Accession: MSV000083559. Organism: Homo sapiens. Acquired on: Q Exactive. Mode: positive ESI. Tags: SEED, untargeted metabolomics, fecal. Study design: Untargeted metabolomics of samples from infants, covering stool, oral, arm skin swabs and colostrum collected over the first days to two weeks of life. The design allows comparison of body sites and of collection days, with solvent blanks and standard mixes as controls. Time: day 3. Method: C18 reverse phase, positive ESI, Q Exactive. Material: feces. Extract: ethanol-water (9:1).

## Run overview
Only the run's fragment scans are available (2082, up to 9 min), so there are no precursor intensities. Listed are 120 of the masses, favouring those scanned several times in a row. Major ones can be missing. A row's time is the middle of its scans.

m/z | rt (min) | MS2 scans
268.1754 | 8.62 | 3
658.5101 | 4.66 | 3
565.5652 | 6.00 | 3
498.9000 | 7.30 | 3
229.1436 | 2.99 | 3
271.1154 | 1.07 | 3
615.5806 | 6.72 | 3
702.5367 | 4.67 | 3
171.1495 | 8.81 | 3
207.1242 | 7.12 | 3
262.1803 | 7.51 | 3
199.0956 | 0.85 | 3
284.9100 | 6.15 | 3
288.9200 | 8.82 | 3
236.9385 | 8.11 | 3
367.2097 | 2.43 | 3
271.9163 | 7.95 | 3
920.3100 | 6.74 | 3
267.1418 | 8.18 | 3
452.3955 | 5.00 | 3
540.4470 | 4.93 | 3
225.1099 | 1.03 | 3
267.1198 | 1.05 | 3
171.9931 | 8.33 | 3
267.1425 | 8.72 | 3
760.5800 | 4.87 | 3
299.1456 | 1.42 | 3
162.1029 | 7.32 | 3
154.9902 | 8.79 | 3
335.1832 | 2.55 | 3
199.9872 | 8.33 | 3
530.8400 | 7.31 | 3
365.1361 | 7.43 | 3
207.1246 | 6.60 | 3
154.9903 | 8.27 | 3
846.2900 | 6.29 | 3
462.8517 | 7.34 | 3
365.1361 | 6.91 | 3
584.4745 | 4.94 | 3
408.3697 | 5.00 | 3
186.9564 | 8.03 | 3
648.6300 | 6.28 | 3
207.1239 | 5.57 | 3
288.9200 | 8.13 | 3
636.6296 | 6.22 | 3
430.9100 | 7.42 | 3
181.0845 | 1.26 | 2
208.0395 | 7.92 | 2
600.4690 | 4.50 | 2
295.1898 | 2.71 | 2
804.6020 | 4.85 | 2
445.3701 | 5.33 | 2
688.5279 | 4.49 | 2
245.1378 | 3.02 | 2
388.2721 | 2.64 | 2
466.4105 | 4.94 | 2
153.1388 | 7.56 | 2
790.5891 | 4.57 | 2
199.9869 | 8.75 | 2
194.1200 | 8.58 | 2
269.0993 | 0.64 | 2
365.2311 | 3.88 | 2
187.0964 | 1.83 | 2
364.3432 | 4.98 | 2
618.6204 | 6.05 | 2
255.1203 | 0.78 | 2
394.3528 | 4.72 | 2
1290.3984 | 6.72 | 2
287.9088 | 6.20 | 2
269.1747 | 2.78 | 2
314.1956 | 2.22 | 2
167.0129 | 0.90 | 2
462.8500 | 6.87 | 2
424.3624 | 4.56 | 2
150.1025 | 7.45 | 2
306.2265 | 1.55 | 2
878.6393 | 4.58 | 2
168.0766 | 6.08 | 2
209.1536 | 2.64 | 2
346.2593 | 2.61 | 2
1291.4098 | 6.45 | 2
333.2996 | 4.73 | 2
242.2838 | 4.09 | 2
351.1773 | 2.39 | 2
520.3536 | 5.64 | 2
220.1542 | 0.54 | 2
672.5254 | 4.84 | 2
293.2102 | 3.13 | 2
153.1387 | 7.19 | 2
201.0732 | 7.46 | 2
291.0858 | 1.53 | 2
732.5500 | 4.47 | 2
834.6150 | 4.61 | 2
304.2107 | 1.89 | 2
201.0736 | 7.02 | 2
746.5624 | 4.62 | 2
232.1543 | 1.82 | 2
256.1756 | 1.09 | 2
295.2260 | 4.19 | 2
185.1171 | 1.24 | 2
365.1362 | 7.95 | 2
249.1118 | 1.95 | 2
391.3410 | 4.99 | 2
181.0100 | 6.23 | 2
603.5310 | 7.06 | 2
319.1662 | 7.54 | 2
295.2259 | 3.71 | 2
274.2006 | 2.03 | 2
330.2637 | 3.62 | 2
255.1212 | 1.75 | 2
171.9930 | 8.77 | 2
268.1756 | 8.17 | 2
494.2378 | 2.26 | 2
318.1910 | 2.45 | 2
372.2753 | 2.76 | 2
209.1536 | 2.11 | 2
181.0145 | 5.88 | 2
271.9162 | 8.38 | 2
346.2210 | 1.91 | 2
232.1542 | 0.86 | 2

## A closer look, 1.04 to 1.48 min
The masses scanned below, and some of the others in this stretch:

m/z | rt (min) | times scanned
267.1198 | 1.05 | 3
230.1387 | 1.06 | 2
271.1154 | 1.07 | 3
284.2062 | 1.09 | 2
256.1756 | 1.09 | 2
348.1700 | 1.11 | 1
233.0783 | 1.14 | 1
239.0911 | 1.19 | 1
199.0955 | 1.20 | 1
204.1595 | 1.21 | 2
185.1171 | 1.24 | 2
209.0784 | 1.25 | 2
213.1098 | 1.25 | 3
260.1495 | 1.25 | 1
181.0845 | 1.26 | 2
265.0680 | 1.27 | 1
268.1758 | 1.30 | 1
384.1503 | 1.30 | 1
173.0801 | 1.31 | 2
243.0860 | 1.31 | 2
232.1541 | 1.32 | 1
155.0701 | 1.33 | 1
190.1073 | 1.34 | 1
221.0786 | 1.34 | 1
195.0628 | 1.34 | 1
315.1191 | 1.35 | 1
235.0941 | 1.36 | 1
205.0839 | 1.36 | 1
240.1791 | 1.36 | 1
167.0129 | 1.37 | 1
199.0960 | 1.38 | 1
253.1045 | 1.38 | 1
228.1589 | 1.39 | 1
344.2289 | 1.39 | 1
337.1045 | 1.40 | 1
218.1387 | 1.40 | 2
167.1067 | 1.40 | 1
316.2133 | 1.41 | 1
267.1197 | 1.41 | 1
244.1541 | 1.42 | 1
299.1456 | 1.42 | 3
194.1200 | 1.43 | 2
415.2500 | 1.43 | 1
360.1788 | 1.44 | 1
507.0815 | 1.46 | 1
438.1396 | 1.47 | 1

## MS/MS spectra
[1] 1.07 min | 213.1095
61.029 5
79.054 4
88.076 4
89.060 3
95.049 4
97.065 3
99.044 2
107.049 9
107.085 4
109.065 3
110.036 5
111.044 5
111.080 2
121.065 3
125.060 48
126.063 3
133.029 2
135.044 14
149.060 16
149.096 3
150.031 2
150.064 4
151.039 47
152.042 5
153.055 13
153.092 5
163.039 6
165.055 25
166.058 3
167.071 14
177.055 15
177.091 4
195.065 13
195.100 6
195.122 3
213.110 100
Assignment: Mass differences fit H2O to 195.100. Tentative composition C9H18NaO4+. The call may need more than this one scan.

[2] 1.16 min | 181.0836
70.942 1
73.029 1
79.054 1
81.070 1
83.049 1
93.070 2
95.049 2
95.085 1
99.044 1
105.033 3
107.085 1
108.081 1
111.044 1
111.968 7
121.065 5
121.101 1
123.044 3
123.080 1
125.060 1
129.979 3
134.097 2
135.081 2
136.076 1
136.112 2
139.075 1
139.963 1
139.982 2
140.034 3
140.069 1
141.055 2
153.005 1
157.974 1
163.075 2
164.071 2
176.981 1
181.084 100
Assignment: Tentative composition C8H14NaO3+. A better scan would help confirm this.

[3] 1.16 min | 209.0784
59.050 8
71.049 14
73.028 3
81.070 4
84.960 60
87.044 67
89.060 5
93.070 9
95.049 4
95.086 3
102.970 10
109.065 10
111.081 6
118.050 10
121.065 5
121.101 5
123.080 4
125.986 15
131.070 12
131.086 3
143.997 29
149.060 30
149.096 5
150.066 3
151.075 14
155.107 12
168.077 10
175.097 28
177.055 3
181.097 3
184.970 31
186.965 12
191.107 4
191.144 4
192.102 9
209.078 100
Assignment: Composition C9H14NaO4+; not identified further. Another ion of the same compound would help confirm this.

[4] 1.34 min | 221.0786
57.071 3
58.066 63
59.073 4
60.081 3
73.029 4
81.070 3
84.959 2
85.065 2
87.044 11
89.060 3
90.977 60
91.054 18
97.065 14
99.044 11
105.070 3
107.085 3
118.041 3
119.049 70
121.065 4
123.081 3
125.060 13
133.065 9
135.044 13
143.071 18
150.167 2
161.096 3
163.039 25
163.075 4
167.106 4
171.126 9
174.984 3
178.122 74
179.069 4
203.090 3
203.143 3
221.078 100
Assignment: Fragments: 143.071 C7H11O3+, 119.049 C8H7O+, 97.065 C6H9O+, 91.054 C7H7+. C10H14NaO4+; most likely C10H14O4 as [M+Na]+. No structure assigned.

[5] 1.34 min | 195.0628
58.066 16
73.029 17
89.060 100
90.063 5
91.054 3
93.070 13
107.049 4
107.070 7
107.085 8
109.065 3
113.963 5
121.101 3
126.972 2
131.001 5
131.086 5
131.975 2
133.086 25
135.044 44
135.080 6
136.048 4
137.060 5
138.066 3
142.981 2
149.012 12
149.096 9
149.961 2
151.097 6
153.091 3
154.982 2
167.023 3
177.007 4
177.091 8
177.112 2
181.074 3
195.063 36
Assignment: Assigned ions: 135.044 C8H7O2+, 93.070 C7H9+, 89.060 C4H9O2+, 73.029 C3H5O2+. Tentative composition C8H12NaO4+. Confidence 0.79.

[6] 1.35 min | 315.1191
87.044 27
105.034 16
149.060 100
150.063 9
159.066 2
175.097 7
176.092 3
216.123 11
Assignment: Tentative formulas, best first: C13H19N2O7+, score 0.53. The first would be C13H18N2O7 as [M+H]+. Under C13H19N2O7+: assigned product ions: 216.123 C10H18NO4+, 175.097 C8H15O4+, 149.060 C9H9O2+, 105.034 C7H5O+, 87.044 C4H7O2+.

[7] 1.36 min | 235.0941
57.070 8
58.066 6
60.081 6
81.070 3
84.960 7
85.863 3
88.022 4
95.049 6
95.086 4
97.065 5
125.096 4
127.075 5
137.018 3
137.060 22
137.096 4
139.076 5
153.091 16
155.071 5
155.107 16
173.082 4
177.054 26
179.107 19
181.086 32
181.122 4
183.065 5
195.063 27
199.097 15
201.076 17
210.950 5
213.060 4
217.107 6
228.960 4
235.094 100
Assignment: C11H16NaO4+; most likely C11H16O4 as [M+Na]+. No structure assigned. A better scan would help confirm this. Confidence 0.82.

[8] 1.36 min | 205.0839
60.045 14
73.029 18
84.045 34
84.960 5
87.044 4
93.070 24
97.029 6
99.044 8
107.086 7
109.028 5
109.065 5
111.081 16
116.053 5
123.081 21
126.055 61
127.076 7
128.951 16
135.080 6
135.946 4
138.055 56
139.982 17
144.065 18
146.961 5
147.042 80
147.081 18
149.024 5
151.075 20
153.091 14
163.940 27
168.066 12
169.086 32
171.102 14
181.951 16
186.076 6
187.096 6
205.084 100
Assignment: Composition C10H14NaO3+; not identified further. A better scan would help confirm this.

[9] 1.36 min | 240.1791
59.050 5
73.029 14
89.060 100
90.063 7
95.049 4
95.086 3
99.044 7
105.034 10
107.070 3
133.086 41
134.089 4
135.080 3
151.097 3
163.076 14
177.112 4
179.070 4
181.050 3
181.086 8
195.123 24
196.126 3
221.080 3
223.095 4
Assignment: Mass differences fit C2H7N to 195.123. Assigned product ions: 195.123 C8H19O5+, 99.044 C5H7O2+, 89.060 C4H9O2+, 73.029 C3H5O2+, 59.050 C3H7O+. Tentative composition C10H26NO5+. Confidence 0.68.
Chance of each structure for C10H22O5 [M+NH4]+: 3,6,9,12-Tetraoxatetradecan-1-ol, CCOCCOCCOCCOCCO: 0.26 | Tetraglyme, COCCOCCOCCOCCOC: 0.05 | none of these: 0.69

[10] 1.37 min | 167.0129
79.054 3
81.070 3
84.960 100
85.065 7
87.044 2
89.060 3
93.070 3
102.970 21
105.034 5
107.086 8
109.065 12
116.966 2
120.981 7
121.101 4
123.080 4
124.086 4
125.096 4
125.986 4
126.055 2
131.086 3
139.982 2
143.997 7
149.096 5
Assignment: Likely calcium adduct ion: CaC5H7N2O2+. Confidence 0.54.

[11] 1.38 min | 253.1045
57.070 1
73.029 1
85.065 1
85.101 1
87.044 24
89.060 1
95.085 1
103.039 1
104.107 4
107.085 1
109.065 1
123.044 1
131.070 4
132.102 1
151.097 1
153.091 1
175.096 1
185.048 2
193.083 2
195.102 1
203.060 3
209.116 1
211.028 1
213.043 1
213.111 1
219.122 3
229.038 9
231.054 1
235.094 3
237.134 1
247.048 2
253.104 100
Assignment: Mass differences fit H2O to 235.094. C11H18NaO5+; most likely C11H18O5 as [M+Na]+. No structure assigned. A better scan would help confirm this. Confidence 0.88.

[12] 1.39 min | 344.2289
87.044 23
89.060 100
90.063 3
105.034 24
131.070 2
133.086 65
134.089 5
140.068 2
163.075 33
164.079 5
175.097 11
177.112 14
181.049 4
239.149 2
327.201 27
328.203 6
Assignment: Fragment formulas: 327.201 C14H31O8+, 163.075 C10H11O2+, 133.086 C6H13O3+, 105.034 C7H5O+, 89.060 C4H9O2+, 87.044 C4H7O2+. Likely heptaethylene glycol, OCCOCCOCCOCCOCCOCCOCCO (C14H30O8, [M+NH4]+). Confidence 0.87. Likely class: Organooxygen compounds.
Chance of each structure for C14H30O8 [M+NH4]+: heptaethylene glycol, OCCOCCOCCOCCOCCOCCOCCO: 0.87 | none of these: 0.13

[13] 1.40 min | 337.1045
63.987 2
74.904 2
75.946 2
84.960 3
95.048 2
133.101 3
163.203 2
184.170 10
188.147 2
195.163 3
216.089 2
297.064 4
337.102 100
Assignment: Tentative composition C18H18NaO5+. A better scan would help confirm this.

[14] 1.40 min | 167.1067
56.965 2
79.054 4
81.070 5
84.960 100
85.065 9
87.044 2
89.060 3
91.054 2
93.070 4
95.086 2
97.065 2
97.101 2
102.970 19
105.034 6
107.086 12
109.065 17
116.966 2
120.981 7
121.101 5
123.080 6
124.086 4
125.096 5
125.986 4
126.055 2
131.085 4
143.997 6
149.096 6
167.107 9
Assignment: Mass differences fit C2H4O2 to 107.086. Fragment formulas: 109.065 C7H9O+, 107.086 C8H11+, 85.065 C5H9O+. C10H15O2+; most likely C10H14O2 as [M+H]+. No structure assigned. Some main peaks are unassigned, so the spectrum may be mixed.

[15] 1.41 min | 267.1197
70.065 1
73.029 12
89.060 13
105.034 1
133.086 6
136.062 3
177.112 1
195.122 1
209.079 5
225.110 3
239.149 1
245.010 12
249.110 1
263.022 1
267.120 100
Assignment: Mass differences fit C2H2O to 225.110. Tentative composition C12H20NaO5+. A better scan would help confirm this. Confidence 0.77.

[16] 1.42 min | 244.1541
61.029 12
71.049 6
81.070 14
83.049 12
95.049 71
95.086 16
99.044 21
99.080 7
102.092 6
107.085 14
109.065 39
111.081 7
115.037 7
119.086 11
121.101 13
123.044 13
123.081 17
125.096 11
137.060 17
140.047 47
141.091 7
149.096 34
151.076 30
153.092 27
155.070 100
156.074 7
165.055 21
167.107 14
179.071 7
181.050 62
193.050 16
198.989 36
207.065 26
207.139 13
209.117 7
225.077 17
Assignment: Mass differences fit C3H9NO2 to 153.092. Fragment formulas: 155.070 C8H11O3+, 109.065 C7H9O+, 95.049 C6H7O+. C12H22NO4+; most likely C12H18O4 as [M+NH4]+. No structure assigned. Confidence 0.79.

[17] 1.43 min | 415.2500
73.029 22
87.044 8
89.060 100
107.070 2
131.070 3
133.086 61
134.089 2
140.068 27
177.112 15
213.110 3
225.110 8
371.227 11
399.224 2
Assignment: Small ions: 89.060 C4H9O2+, 87.044 C4H7O2+, 73.029 C3H5O2+. Possible markers: 89.060 (polyethylene glycol unit).

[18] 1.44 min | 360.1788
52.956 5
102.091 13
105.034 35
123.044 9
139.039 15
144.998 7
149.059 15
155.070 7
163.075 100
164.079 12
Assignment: Peaks explained: 163.075 C10H11O2+, 149.059 C9H9O2+, 139.039 C7H7O3+, 105.034 C7H5O+. Tentatively Di(propylene glycol) dibenzoate, CC(COCC(C)OC(=O)c1ccccc1)OC(=O)c1ccccc1 (C20H22O5, [M+NH4]+). Confidence 0.60. Likely class: Benzene and substituted derivatives.
Chance of each structure for C20H22O5 [M+NH4]+: Di(propylene glycol) dibenzoate, CC(COCC(C)OC(=O)c1ccccc1)OC(=O)c1ccccc1: 0.60 | 2-(2-benzoyloxypropoxy)propyl benzoate, CC(COC(=O)c1ccccc1)OCC(C)OC(=O)c1ccccc1: 0.14 | 2-(1-benzoyloxypropan-2-yloxy)propyl benzoate, CC(COC(=O)c1ccccc1)OC(C)COC(=O)c1ccccc1: 0.06 | 3-(3-benzoyloxypropoxy)propyl benzoate, O=C(OCCCOCCCOC(=O)c1ccccc1)c1ccccc1: 0.04 | none of these: 0.16

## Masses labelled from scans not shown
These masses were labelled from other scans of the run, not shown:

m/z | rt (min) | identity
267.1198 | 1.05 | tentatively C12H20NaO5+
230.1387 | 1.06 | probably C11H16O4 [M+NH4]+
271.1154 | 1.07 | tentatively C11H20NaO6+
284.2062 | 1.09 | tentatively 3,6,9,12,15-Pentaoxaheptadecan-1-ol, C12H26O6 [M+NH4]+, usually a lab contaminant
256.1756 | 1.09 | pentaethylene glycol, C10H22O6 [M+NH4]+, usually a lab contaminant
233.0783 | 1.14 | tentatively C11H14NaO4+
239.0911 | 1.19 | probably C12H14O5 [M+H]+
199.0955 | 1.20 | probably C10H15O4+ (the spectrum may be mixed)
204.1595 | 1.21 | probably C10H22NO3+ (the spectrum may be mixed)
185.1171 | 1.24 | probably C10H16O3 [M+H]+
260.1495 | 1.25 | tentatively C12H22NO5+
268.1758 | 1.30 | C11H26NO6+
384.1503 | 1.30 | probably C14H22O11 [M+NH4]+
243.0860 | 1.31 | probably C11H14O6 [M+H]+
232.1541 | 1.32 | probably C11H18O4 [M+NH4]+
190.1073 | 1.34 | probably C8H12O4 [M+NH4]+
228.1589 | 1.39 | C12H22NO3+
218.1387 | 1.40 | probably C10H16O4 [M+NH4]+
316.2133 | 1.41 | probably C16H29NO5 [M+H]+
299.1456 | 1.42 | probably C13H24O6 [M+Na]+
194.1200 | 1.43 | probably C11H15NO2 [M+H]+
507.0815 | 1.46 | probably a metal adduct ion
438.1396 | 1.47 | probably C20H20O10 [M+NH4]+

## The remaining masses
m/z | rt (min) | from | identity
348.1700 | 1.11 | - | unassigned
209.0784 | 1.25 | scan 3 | probably C9H14NaO4+
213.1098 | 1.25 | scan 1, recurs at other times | tentatively C9H18NaO4+ (perhaps background, or a peak's tail)
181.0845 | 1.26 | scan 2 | tentatively C8H14NaO3+
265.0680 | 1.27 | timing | probably [M+Na]+ of the molecule that gives 243.0860 (C11H14O6)
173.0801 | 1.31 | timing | probably [M+H]+ of the molecule that gives 190.1073 (C8H12O4)
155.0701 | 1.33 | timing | probably [M+H-H2O]+ of the molecule that gives 190.1073 (C8H12O4)
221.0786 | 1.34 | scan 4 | probably C10H14O4 [M+Na]+
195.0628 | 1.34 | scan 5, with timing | probably [M+Na]+ of the molecule that gives 190.1073 (C8H12O4)
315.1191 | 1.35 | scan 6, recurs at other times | unassigned (perhaps background, or a peak's tail)
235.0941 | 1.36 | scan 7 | probably C11H16O4 [M+Na]+
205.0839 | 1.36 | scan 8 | probably C10H14NaO3+
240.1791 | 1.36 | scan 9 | tentatively C10H26NO5+
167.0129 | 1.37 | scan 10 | probably a calcium adduct ion
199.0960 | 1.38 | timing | probably [M+H]+ of the molecule that gives 221.0786 (C10H14O4)
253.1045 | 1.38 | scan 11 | probably C11H18O5 [M+Na]+
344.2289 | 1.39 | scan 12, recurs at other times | likely heptaethylene glycol, C14H30O8 [M+NH4]+, usually a lab contaminant (perhaps background, or a peak's tail)
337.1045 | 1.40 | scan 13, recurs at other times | tentatively C18H18NaO5+ (perhaps background, or a peak's tail)
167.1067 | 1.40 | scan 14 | probably C10H14O2 [M+H]+ (the spectrum may be mixed)
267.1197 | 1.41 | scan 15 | tentatively C12H20NaO5+
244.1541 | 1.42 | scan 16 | probably C12H18O4 [M+NH4]+
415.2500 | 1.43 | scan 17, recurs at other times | unassigned (perhaps background, or a peak's tail)
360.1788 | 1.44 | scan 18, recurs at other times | tentatively Di(propylene glycol) dibenzoate, C20H22O5 [M+NH4]+, usually a lab contaminant (perhaps background, or a peak's tail)

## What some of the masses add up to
- At 1.31 min, 2 masses probably come from one molecule, C11H14O6: 243.0860 [M+H]+ and 265.0680 [M+Na]+.
- At 1.34 min, 4 masses probably come from one molecule, C8H12O4: 190.1073 [M+NH4]+, 173.0801 [M+H]+, 195.0628 [M+Na]+ and 155.0701 [M+H-H2O]+.
- At 1.34 min, 2 masses probably come from one molecule, C10H14O4: 221.0786 [M+Na]+ and 199.0960 [M+H]+.